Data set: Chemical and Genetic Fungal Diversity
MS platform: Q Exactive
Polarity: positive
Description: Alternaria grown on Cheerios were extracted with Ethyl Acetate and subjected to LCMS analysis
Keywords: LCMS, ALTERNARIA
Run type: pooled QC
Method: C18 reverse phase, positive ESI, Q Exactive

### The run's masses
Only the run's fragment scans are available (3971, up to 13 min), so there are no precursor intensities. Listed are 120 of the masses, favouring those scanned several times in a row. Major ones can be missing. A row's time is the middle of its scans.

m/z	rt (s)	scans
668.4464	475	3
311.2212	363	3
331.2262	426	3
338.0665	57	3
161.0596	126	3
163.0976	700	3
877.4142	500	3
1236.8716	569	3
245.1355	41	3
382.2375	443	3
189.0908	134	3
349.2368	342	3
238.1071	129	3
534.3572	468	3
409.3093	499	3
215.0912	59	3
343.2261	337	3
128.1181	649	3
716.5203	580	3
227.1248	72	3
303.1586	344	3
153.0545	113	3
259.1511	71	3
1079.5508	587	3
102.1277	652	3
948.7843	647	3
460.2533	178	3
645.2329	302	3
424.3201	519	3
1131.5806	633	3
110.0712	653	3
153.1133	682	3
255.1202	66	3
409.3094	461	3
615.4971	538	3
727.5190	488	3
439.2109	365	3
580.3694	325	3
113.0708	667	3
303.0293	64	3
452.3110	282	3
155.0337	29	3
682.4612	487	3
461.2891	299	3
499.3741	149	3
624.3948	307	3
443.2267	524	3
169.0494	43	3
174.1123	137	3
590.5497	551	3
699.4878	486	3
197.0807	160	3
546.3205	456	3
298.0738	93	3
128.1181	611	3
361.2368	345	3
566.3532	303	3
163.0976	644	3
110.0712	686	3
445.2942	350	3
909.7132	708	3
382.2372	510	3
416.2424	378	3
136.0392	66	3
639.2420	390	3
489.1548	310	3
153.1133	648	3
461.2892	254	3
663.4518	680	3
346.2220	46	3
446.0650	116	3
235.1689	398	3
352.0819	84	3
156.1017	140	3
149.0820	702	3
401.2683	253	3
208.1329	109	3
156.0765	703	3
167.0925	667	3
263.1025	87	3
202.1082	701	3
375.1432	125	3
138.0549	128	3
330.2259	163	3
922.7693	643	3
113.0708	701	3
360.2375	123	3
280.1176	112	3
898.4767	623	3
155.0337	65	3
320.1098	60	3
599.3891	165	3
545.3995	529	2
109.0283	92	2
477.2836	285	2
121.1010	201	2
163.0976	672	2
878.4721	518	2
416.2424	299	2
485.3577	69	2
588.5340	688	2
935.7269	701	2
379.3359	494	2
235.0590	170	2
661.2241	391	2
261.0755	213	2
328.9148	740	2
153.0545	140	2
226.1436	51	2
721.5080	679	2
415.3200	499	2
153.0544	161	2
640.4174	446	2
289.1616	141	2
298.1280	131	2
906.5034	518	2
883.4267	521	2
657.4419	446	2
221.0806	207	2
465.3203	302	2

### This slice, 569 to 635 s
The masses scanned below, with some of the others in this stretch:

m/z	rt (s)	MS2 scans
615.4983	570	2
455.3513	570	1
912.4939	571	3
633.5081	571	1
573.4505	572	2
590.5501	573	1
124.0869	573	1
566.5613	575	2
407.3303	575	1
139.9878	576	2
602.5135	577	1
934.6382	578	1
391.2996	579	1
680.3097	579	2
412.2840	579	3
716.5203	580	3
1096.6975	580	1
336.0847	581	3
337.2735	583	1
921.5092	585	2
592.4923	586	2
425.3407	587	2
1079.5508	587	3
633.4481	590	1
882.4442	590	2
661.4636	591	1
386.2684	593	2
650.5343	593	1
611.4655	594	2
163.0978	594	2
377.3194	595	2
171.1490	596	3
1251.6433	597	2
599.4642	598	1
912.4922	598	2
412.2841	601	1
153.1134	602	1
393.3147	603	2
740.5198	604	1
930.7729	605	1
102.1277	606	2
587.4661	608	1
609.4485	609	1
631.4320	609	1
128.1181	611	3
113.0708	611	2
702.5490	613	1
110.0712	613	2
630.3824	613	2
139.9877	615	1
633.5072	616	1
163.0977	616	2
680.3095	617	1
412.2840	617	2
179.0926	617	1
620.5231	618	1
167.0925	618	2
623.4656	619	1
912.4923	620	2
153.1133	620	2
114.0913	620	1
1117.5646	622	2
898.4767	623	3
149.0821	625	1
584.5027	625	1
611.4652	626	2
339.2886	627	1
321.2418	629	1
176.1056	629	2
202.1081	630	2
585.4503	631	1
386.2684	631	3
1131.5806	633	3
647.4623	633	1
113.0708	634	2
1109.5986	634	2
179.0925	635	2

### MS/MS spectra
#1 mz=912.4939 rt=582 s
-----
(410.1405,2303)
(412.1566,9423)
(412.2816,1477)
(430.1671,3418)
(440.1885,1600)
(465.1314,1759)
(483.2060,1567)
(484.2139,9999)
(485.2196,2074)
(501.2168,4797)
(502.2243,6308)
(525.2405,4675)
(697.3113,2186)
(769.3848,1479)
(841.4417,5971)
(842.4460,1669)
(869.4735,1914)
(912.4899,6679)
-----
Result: No confident match or formula.

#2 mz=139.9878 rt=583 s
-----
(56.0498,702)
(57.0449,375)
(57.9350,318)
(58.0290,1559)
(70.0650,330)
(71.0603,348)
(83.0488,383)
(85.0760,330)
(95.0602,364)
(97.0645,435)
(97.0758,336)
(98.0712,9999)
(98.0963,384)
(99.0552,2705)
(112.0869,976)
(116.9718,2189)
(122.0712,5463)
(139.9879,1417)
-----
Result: Unknown.

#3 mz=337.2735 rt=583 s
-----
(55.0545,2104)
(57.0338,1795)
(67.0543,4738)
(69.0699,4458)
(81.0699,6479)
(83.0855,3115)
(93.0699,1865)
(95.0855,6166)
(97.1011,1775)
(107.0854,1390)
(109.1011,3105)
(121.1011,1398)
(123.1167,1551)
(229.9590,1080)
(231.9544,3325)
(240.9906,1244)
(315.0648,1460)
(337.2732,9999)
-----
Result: Tentatively the lipid MG 18:2 (C21H38O4, [M+H-H2O]+). Confidence 0.69.
Peak assignments:
  55.0545 C4H7+
  57.0338 C3H5O+
  67.0543 C5H7+
  69.0699 C5H9+
  81.0699 C6H9+
  83.0855 C6H11+
  93.0699 C7H9+
  95.0855 C7H11+
  97.1011 C7H13+
  107.0854 C8H11+
  109.1011 C8H13+
  121.1011 C9H13+
  123.1167 C9H15+
  337.2732 C21H37O3+ precursor

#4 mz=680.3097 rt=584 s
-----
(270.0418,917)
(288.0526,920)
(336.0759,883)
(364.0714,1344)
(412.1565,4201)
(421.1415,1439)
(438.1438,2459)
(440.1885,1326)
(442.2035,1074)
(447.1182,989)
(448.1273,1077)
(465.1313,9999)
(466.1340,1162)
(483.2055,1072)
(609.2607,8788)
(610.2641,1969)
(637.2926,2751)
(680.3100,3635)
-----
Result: No annotation.

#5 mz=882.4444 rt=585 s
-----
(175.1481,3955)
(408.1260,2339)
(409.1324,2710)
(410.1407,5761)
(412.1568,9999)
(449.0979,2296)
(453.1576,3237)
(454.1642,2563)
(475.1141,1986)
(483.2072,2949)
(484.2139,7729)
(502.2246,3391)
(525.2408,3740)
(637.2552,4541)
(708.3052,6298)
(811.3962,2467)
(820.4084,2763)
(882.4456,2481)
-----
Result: No confident match or formula.

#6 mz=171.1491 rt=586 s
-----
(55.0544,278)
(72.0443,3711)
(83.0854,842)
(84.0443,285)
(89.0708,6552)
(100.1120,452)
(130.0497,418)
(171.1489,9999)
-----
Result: Tentatively 3-Cyclohexyl-1,1-dimethylurea, CN(C)C(=O)NC1CCCCC1 (C9H18N2O, [M+H]+). Confidence 0.65.
Peak assignments:
  55.0544 C4H7+
  72.0443 C3H6NO+
  83.0854 C6H11+
  84.0443 C4H6NO+
  89.0708 C3H9N2O+
  100.1120 C6H14N+
  171.1489 C9H19N2O+ precursor
Structure candidates for C9H18N2O [M+H]+, most likely first:
  3-Cyclohexyl-1,1-dimethylurea, CN(C)C(=O)NC1CCCCC1: 0.65
  something else: 0.35

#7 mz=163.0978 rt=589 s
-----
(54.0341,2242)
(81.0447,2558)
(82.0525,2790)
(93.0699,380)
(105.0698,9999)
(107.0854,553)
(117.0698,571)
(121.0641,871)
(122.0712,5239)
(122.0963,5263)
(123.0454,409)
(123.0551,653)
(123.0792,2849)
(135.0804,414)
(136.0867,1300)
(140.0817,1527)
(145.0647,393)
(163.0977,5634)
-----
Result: Composition C8H11N4+; not identified further. Confidence 1.00.
Peak assignments:
  54.0341 C3H4N+
  81.0447 C4H5N2+
  122.0712 C6H8N3+
  123.0792 C6H9N3+•
  136.0867 C7H10N3+
  163.0977 C8H11N4+ precursor

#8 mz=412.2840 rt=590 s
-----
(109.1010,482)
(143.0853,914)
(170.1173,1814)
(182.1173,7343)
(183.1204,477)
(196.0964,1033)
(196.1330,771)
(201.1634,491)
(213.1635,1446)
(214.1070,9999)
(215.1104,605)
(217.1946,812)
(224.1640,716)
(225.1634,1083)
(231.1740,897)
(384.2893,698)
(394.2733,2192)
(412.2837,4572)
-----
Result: Composition C26H38NO3+; not identified further. Confidence 0.99. Likely class: Prenol lipids.
Peak assignments:
  109.1010 C8H13+
  143.0853 C11H11+
  170.1173 C9H16NO2+
  182.1173 C10H16NO2+
  196.0964 C10H14NO3+
  196.1330 C11H18NO2+
  201.1634 C15H21+
  213.1635 C16H21+
  217.1946 C16H25+
  224.1640 C13H22NO2+
  225.1634 C17H21+
  231.1740 C16H23O+
  384.2893 C25H38NO2+
  394.2733 C26H36NO2+
  412.2837 C26H38NO3+ precursor

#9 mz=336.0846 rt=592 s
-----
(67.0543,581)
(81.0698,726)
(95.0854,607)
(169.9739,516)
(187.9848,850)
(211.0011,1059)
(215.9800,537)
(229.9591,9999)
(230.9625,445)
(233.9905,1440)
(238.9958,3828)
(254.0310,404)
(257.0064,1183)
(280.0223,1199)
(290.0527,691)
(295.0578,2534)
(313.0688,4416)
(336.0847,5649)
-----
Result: Neutral losses: C4H8 to 280.0223. Low-mass fragments fit 95.0854 C7H11+, 81.0698 C6H9+, 67.0543 C5H7+.

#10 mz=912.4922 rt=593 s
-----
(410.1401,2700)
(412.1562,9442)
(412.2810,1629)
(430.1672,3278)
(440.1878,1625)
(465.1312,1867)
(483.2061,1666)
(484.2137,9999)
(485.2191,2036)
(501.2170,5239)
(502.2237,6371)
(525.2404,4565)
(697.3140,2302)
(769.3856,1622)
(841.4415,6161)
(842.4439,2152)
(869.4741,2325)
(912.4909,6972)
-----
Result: Ion formula probably C46H74NO17+. Another ion of the same compound would help confirm this. Confidence 0.57.
Peak assignments:
  410.1401 C16H26O12+•
  412.2810 C23H40O6+•
  465.1312 C29H21O6+
  483.2061 C20H35O13+
  501.2170 C20H37O14+
  525.2404 C22H39NO13+•
  697.3140 C30H51NO17+•
  769.3856 C38H59NO15+•
  841.4415 C42H67NO16+•
  869.4741 C44H71NO16+•
  912.4909 C46H74NO17+ precursor

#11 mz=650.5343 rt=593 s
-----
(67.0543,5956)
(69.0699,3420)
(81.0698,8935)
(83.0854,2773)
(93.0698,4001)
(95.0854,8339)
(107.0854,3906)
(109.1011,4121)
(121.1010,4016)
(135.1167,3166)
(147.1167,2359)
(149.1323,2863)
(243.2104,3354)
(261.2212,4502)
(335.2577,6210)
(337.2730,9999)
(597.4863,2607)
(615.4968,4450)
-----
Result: Ion formula probably C39H72NO6+.
Peak assignments:
  67.0543 C5H7+
  69.0699 C5H9+
  81.0698 C6H9+
  83.0854 C6H11+
  93.0698 C7H9+
  95.0854 C7H11+
  107.0854 C8H11+
  109.1011 C8H13+
  121.1010 C9H13+
  135.1167 C10H15+
  147.1167 C11H15+
  149.1323 C11H17+
  243.2104 C18H27+
  261.2212 C18H29O+
  335.2577 C21H35O3+
  337.2730 C21H37O3+
  597.4863 C39H65O4+
  615.4968 C39H67O5+

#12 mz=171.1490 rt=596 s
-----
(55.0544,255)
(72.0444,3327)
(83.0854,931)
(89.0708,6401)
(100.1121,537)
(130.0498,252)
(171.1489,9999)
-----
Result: Ion C9H19N2O+, likely [M+H]+ of C9H18N2O; structure open. Confidence 0.88.
Peak assignments:
  72.0444 C3H6NO+
  83.0854 C6H11+
  89.0708 C3H9N2O+
  100.1121 C6H14N+
  171.1489 C9H19N2O+ precursor
Structure candidates for C9H18N2O [M+H]+, most likely first:
  3-Cyclohexyl-1,1-dimethylurea, CN(C)C(=O)NC1CCCCC1: 0.27
  something else: 0.73

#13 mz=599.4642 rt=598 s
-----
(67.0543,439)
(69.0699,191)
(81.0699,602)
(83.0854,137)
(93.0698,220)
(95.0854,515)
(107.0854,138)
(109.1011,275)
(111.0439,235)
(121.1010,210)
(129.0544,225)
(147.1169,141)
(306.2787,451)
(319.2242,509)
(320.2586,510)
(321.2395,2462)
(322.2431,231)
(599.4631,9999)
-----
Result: Ion formula probably C36H64NaO5+.
Peak assignments:
  67.0543 C5H7+
  69.0699 C5H9+
  81.0699 C6H9+
  83.0854 C6H11+
  93.0698 C7H9+
  95.0854 C7H11+
  107.0854 C8H11+
  109.1011 C8H13+
  111.0439 C6H7O2+
  121.1010 C9H13+
  129.0544 C6H9O3+
  147.1169 C11H15+
  319.2242 C18H32NaO3+
  321.2395 C18H34NaO3+
  599.4631 C36H64NaO5+ precursor

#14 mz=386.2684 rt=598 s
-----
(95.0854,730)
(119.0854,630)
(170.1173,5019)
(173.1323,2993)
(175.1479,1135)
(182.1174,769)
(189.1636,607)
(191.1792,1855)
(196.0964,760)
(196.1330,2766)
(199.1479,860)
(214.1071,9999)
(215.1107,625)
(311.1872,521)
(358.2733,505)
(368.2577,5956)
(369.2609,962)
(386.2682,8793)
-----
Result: Ion C24H36NO3+, likely [M+H]+ of C24H35NO3; structure open. Confidence 0.92.
Peak assignments:
  95.0854 C7H11+
  119.0854 C9H11+
  170.1173 C9H16NO2+
  173.1323 C13H17+
  175.1479 C13H19+
  182.1174 C10H16NO2+
  189.1636 C14H21+
  191.1792 C14H23+
  196.0964 C10H14NO3+
  196.1330 C11H18NO2+
  199.1479 C15H19+
  358.2733 C23H36NO2+
  368.2577 C24H34NO2+
  386.2682 C24H36NO3+ precursor

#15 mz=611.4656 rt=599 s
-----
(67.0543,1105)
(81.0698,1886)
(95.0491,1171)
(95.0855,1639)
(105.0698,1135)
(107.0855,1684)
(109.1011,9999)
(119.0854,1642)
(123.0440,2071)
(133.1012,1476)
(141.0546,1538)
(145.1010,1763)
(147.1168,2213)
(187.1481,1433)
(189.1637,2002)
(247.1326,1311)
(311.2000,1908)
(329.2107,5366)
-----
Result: Ion formula probably C39H63O5+. Another ion of the same compound would help confirm this. Confidence 0.76.
Peak assignments:
  67.0543 C5H7+
  81.0698 C6H9+
  95.0491 C6H7O+
  95.0855 C7H11+
  105.0698 C8H9+
  107.0855 C8H11+
  109.1011 C8H13+
  119.0854 C9H11+
  123.0440 C7H7O2+
  133.1012 C10H13+
  141.0546 C7H9O3+
  145.1010 C11H13+
  147.1168 C11H15+
  187.1481 C14H19+
  189.1637 C14H21+
  247.1326 C15H19O3+
  311.2000 C21H27O2+
  329.2107 C21H29O3+

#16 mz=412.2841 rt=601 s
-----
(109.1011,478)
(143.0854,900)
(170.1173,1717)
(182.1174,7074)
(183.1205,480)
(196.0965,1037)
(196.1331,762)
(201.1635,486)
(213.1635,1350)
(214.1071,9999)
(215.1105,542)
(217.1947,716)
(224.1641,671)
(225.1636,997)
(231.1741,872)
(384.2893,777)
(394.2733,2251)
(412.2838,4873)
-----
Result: Composition C26H38NO3+; not identified further. Confidence 0.99. Likely class: Prenol lipids.
Peak assignments:
  109.1011 C8H13+
  143.0854 C11H11+
  170.1173 C9H16NO2+
  182.1174 C10H16NO2+
  196.0965 C10H14NO3+
  196.1331 C11H18NO2+
  201.1635 C15H21+
  213.1635 C16H21+
  217.1947 C16H25+
  224.1641 C13H22NO2+
  225.1636 C17H21+
  231.1741 C16H23O+
  384.2893 C25H38NO2+
  394.2733 C26H36NO2+
  412.2838 C26H38NO3+ precursor

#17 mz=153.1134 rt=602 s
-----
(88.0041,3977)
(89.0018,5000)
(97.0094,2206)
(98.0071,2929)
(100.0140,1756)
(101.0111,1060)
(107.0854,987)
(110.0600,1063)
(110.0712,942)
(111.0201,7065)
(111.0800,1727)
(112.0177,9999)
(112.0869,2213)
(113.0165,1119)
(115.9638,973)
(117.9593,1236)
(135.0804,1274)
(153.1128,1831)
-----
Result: Composition C7H13N4+; not identified further. A better scan would help confirm this. Much of the strong signal is not assigned to this ion.

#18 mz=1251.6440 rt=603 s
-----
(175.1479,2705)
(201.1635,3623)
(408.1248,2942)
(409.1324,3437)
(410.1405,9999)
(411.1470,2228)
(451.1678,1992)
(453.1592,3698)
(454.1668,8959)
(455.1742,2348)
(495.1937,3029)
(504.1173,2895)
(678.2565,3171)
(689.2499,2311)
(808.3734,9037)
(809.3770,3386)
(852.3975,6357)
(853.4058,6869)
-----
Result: Unassigned.

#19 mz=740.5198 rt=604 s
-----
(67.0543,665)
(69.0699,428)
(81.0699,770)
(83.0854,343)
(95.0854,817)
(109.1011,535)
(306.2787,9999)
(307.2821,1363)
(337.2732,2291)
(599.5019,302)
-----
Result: Ion C41H75NO8P+, likely [M+H]+ of C41H74NO8P; structure open. Confidence 0.97. Likely class: Glycerophospholipids.
Peak assignments:
  67.0543 C5H7+
  69.0699 C5H9+
  81.0699 C6H9+
  95.0854 C7H11+
  109.1011 C8H13+
  306.2787 C20H36NO+
  337.2732 C21H37O3+

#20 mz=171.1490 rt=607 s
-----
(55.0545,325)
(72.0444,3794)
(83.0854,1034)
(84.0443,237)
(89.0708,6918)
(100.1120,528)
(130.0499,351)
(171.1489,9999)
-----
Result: Ion C9H19N2O+, likely [M+H]+ of C9H18N2O; structure open. Confidence 0.88.
Peak assignments:
  55.0545 C4H7+
  72.0444 C3H6NO+
  83.0854 C6H11+
  89.0708 C3H9N2O+
  100.1120 C6H14N+
  171.1489 C9H19N2O+ precursor
Structure candidates for C9H18N2O [M+H]+, most likely first:
  3-Cyclohexyl-1,1-dimethylurea, CN(C)C(=O)NC1CCCCC1: 0.27
  something else: 0.73

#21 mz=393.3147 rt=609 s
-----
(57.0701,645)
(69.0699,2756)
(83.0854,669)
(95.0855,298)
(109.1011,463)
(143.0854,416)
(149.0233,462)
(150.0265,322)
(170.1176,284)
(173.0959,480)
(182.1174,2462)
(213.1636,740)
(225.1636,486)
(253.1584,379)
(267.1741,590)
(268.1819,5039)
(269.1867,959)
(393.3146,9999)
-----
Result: Tentatively Ergosta-4,6,8(14),22-tetraen-3-one, CC(C)C(C)C=CC(C)C1CCC2=C3C=CC4=CC(=O)CCC4(C)C3CCC21C (C28H40O, [M+H]+). Confidence 0.65.
Peak assignments:
  57.0701 C4H9+
  69.0699 C5H9+
  83.0854 C6H11+
  95.0855 C7H11+
  109.1011 C8H13+
  143.0854 C11H11+
  173.0959 C12H13O+
  213.1636 C16H21+
  225.1636 C17H21+
  253.1584 C18H21O+
  267.1741 C19H23O+
  268.1819 C19H24O+•
  393.3146 C28H41O+ precursor
Structure candidates for C28H40O [M+H]+, most likely first:
  Ergosta-4,6,8(14),22-tetraen-3-one, CC(C)C(C)C=CC(C)C1CCC2=C3C=CC4=CC(=O)CCC4(C)C3CCC21C: 0.65
  something else: 0.35

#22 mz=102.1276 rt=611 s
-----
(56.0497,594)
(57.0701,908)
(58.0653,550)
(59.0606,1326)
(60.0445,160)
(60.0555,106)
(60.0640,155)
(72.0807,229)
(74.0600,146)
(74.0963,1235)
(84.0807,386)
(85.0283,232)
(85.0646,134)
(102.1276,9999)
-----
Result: Composition C6H16N+; not identified further.

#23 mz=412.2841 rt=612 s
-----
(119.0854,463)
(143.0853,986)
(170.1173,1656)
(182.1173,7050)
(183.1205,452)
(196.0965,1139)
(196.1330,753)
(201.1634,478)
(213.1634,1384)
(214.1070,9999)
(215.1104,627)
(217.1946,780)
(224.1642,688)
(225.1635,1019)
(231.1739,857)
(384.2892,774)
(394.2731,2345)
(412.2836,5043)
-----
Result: Composition C26H38NO3+; not identified further. Confidence 0.99. Likely class: Prenol lipids.
Peak assignments:
  119.0854 C9H11+
  143.0853 C11H11+
  170.1173 C9H16NO2+
  182.1173 C10H16NO2+
  196.0965 C10H14NO3+
  196.1330 C11H18NO2+
  201.1634 C15H21+
  213.1634 C16H21+
  217.1946 C16H25+
  224.1642 C13H22NO2+
  225.1635 C17H21+
  231.1739 C16H23O+
  384.2892 C25H38NO2+
  394.2731 C26H36NO2+
  412.2836 C26H38NO3+ precursor

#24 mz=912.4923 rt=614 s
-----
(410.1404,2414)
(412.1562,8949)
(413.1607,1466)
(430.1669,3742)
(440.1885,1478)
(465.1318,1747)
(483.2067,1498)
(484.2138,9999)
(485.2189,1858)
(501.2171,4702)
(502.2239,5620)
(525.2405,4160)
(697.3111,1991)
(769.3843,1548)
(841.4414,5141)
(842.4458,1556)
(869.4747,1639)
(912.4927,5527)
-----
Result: Unassigned.

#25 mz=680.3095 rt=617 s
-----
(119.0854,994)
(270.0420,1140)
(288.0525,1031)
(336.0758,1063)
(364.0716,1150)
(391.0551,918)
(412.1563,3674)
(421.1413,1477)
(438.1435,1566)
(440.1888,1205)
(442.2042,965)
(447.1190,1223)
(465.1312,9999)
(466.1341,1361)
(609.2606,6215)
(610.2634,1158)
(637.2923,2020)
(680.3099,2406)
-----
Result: Low-mass fragments fit 119.0854 C9H11+.

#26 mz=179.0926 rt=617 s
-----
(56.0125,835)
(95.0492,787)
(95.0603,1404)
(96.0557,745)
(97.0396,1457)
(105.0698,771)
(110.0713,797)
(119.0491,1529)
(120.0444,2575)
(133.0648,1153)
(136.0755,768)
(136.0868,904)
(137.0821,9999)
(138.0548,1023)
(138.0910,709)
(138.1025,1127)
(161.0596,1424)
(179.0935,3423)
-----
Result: Ion formula probably C8H11N4O+. Confidence 0.81.
Peak assignments:
  56.0125 C2H2NO+
  95.0492 C6H7O+
  95.0603 C5H7N2+
  96.0557 C4H6N3+
  97.0396 C4H5N2O+
  110.0713 C5H8N3+
  120.0444 C7H6NO+
  136.0868 C7H10N3+
  137.0821 C6H9N4+
  179.0935 C8H11N4O+ precursor

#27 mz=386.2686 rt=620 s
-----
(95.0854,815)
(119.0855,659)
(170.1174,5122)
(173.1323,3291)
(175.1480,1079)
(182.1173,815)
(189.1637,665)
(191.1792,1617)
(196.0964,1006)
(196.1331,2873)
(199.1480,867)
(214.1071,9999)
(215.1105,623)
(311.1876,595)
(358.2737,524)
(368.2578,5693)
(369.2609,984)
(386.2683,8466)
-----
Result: Ion C24H36NO3+, likely [M+H]+ of C24H35NO3; structure open. Confidence 0.92.
Peak assignments:
  95.0854 C7H11+
  119.0855 C9H11+
  170.1174 C9H16NO2+
  173.1323 C13H17+
  175.1480 C13H19+
  182.1173 C10H16NO2+
  189.1637 C14H21+
  191.1792 C14H23+
  196.0964 C10H14NO3+
  196.1331 C11H18NO2+
  199.1480 C15H19+
  358.2737 C23H36NO2+
  368.2578 C24H34NO2+
  386.2683 C24H36NO3+ precursor

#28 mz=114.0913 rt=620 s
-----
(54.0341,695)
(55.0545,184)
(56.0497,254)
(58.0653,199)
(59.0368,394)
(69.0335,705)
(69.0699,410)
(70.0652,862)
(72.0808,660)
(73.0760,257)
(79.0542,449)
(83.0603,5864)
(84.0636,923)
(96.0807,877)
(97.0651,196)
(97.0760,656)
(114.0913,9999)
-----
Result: Ion C6H12NO+, likely [M+H]+ of C6H11NO; structure open.

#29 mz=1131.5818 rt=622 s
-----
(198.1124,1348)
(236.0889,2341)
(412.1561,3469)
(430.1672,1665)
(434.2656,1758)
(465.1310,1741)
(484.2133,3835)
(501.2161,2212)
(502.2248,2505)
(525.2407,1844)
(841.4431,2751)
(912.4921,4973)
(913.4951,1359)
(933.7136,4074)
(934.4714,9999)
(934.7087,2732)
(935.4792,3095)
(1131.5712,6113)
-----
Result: Not annotated.

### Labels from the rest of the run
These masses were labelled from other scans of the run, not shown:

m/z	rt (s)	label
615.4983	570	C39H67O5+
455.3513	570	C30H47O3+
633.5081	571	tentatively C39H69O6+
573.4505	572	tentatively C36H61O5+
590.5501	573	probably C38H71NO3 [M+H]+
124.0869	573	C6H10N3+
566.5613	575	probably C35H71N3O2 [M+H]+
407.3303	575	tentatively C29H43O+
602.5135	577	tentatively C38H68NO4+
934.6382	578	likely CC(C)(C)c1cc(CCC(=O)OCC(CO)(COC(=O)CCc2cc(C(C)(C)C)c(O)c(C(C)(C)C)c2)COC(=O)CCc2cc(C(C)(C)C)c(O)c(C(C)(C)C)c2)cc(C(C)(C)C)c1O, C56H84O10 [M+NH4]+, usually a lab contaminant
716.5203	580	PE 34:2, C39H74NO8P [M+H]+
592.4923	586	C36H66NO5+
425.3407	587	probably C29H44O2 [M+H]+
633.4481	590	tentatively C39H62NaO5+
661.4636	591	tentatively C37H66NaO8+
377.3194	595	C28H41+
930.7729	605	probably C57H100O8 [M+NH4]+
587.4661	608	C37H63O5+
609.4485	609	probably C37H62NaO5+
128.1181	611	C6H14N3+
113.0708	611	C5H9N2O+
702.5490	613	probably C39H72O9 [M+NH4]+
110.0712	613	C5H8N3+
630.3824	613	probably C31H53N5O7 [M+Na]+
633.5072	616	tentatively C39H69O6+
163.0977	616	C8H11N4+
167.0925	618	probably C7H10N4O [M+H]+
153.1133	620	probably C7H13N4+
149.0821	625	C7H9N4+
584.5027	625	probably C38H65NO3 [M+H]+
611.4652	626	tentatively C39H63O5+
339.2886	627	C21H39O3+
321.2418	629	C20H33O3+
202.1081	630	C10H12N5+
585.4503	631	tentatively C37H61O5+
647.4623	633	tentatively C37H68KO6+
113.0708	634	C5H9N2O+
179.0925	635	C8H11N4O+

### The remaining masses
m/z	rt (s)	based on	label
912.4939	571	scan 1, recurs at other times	unknown (perhaps background, or a peak's tail)
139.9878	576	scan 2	unknown
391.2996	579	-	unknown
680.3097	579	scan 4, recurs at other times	unknown (perhaps background, or a peak's tail)
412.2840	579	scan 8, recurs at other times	C26H38NO3+ (perhaps background, or a peak's tail)
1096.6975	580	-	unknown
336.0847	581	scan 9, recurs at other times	unknown (perhaps background, or a peak's tail)
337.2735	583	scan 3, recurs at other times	tentatively MG 18:2, C21H38O4 [M+H-H2O]+ (perhaps background, or a peak's tail)
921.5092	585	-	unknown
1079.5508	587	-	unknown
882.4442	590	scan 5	unknown
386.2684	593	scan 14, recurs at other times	probably C24H35NO3 [M+H]+ (perhaps background, or a peak's tail)
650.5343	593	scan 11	tentatively C39H72NO6+
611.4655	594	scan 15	tentatively C39H63O5+
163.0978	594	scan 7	C8H11N4+
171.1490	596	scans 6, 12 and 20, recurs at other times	tentatively 3-Cyclohexyl-1,1-dimethylurea, C9H18N2O [M+H]+ (perhaps background, or a peak's tail)
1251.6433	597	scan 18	unknown
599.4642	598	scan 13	tentatively C36H64NaO5+
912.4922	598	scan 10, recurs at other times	tentatively C46H74NO17+ (perhaps background, or a peak's tail)
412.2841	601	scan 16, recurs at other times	C26H38NO3+ (perhaps background, or a peak's tail)
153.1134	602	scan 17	probably C7H13N4+ (the spectrum may be mixed)
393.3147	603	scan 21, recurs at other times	tentatively Ergosta-4,6,8(14),22-tetraen-3-one, C28H40O [M+H]+ (perhaps background, or a peak's tail)
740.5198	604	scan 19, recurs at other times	probably C41H74NO8P [M+H]+ (perhaps background, or a peak's tail)
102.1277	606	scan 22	probably C6H16N+
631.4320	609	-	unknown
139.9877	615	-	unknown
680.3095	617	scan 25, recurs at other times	unknown (perhaps background, or a peak's tail)
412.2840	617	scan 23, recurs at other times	C26H38NO3+ (perhaps background, or a peak's tail)
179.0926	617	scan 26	tentatively C8H11N4O+
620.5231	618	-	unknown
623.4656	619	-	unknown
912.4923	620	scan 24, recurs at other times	unknown (perhaps background, or a peak's tail)
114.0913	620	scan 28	probably C6H11NO [M+H]+
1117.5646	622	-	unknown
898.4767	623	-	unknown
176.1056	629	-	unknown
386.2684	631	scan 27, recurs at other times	probably C24H35NO3 [M+H]+ (perhaps background, or a peak's tail)
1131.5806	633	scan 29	unknown
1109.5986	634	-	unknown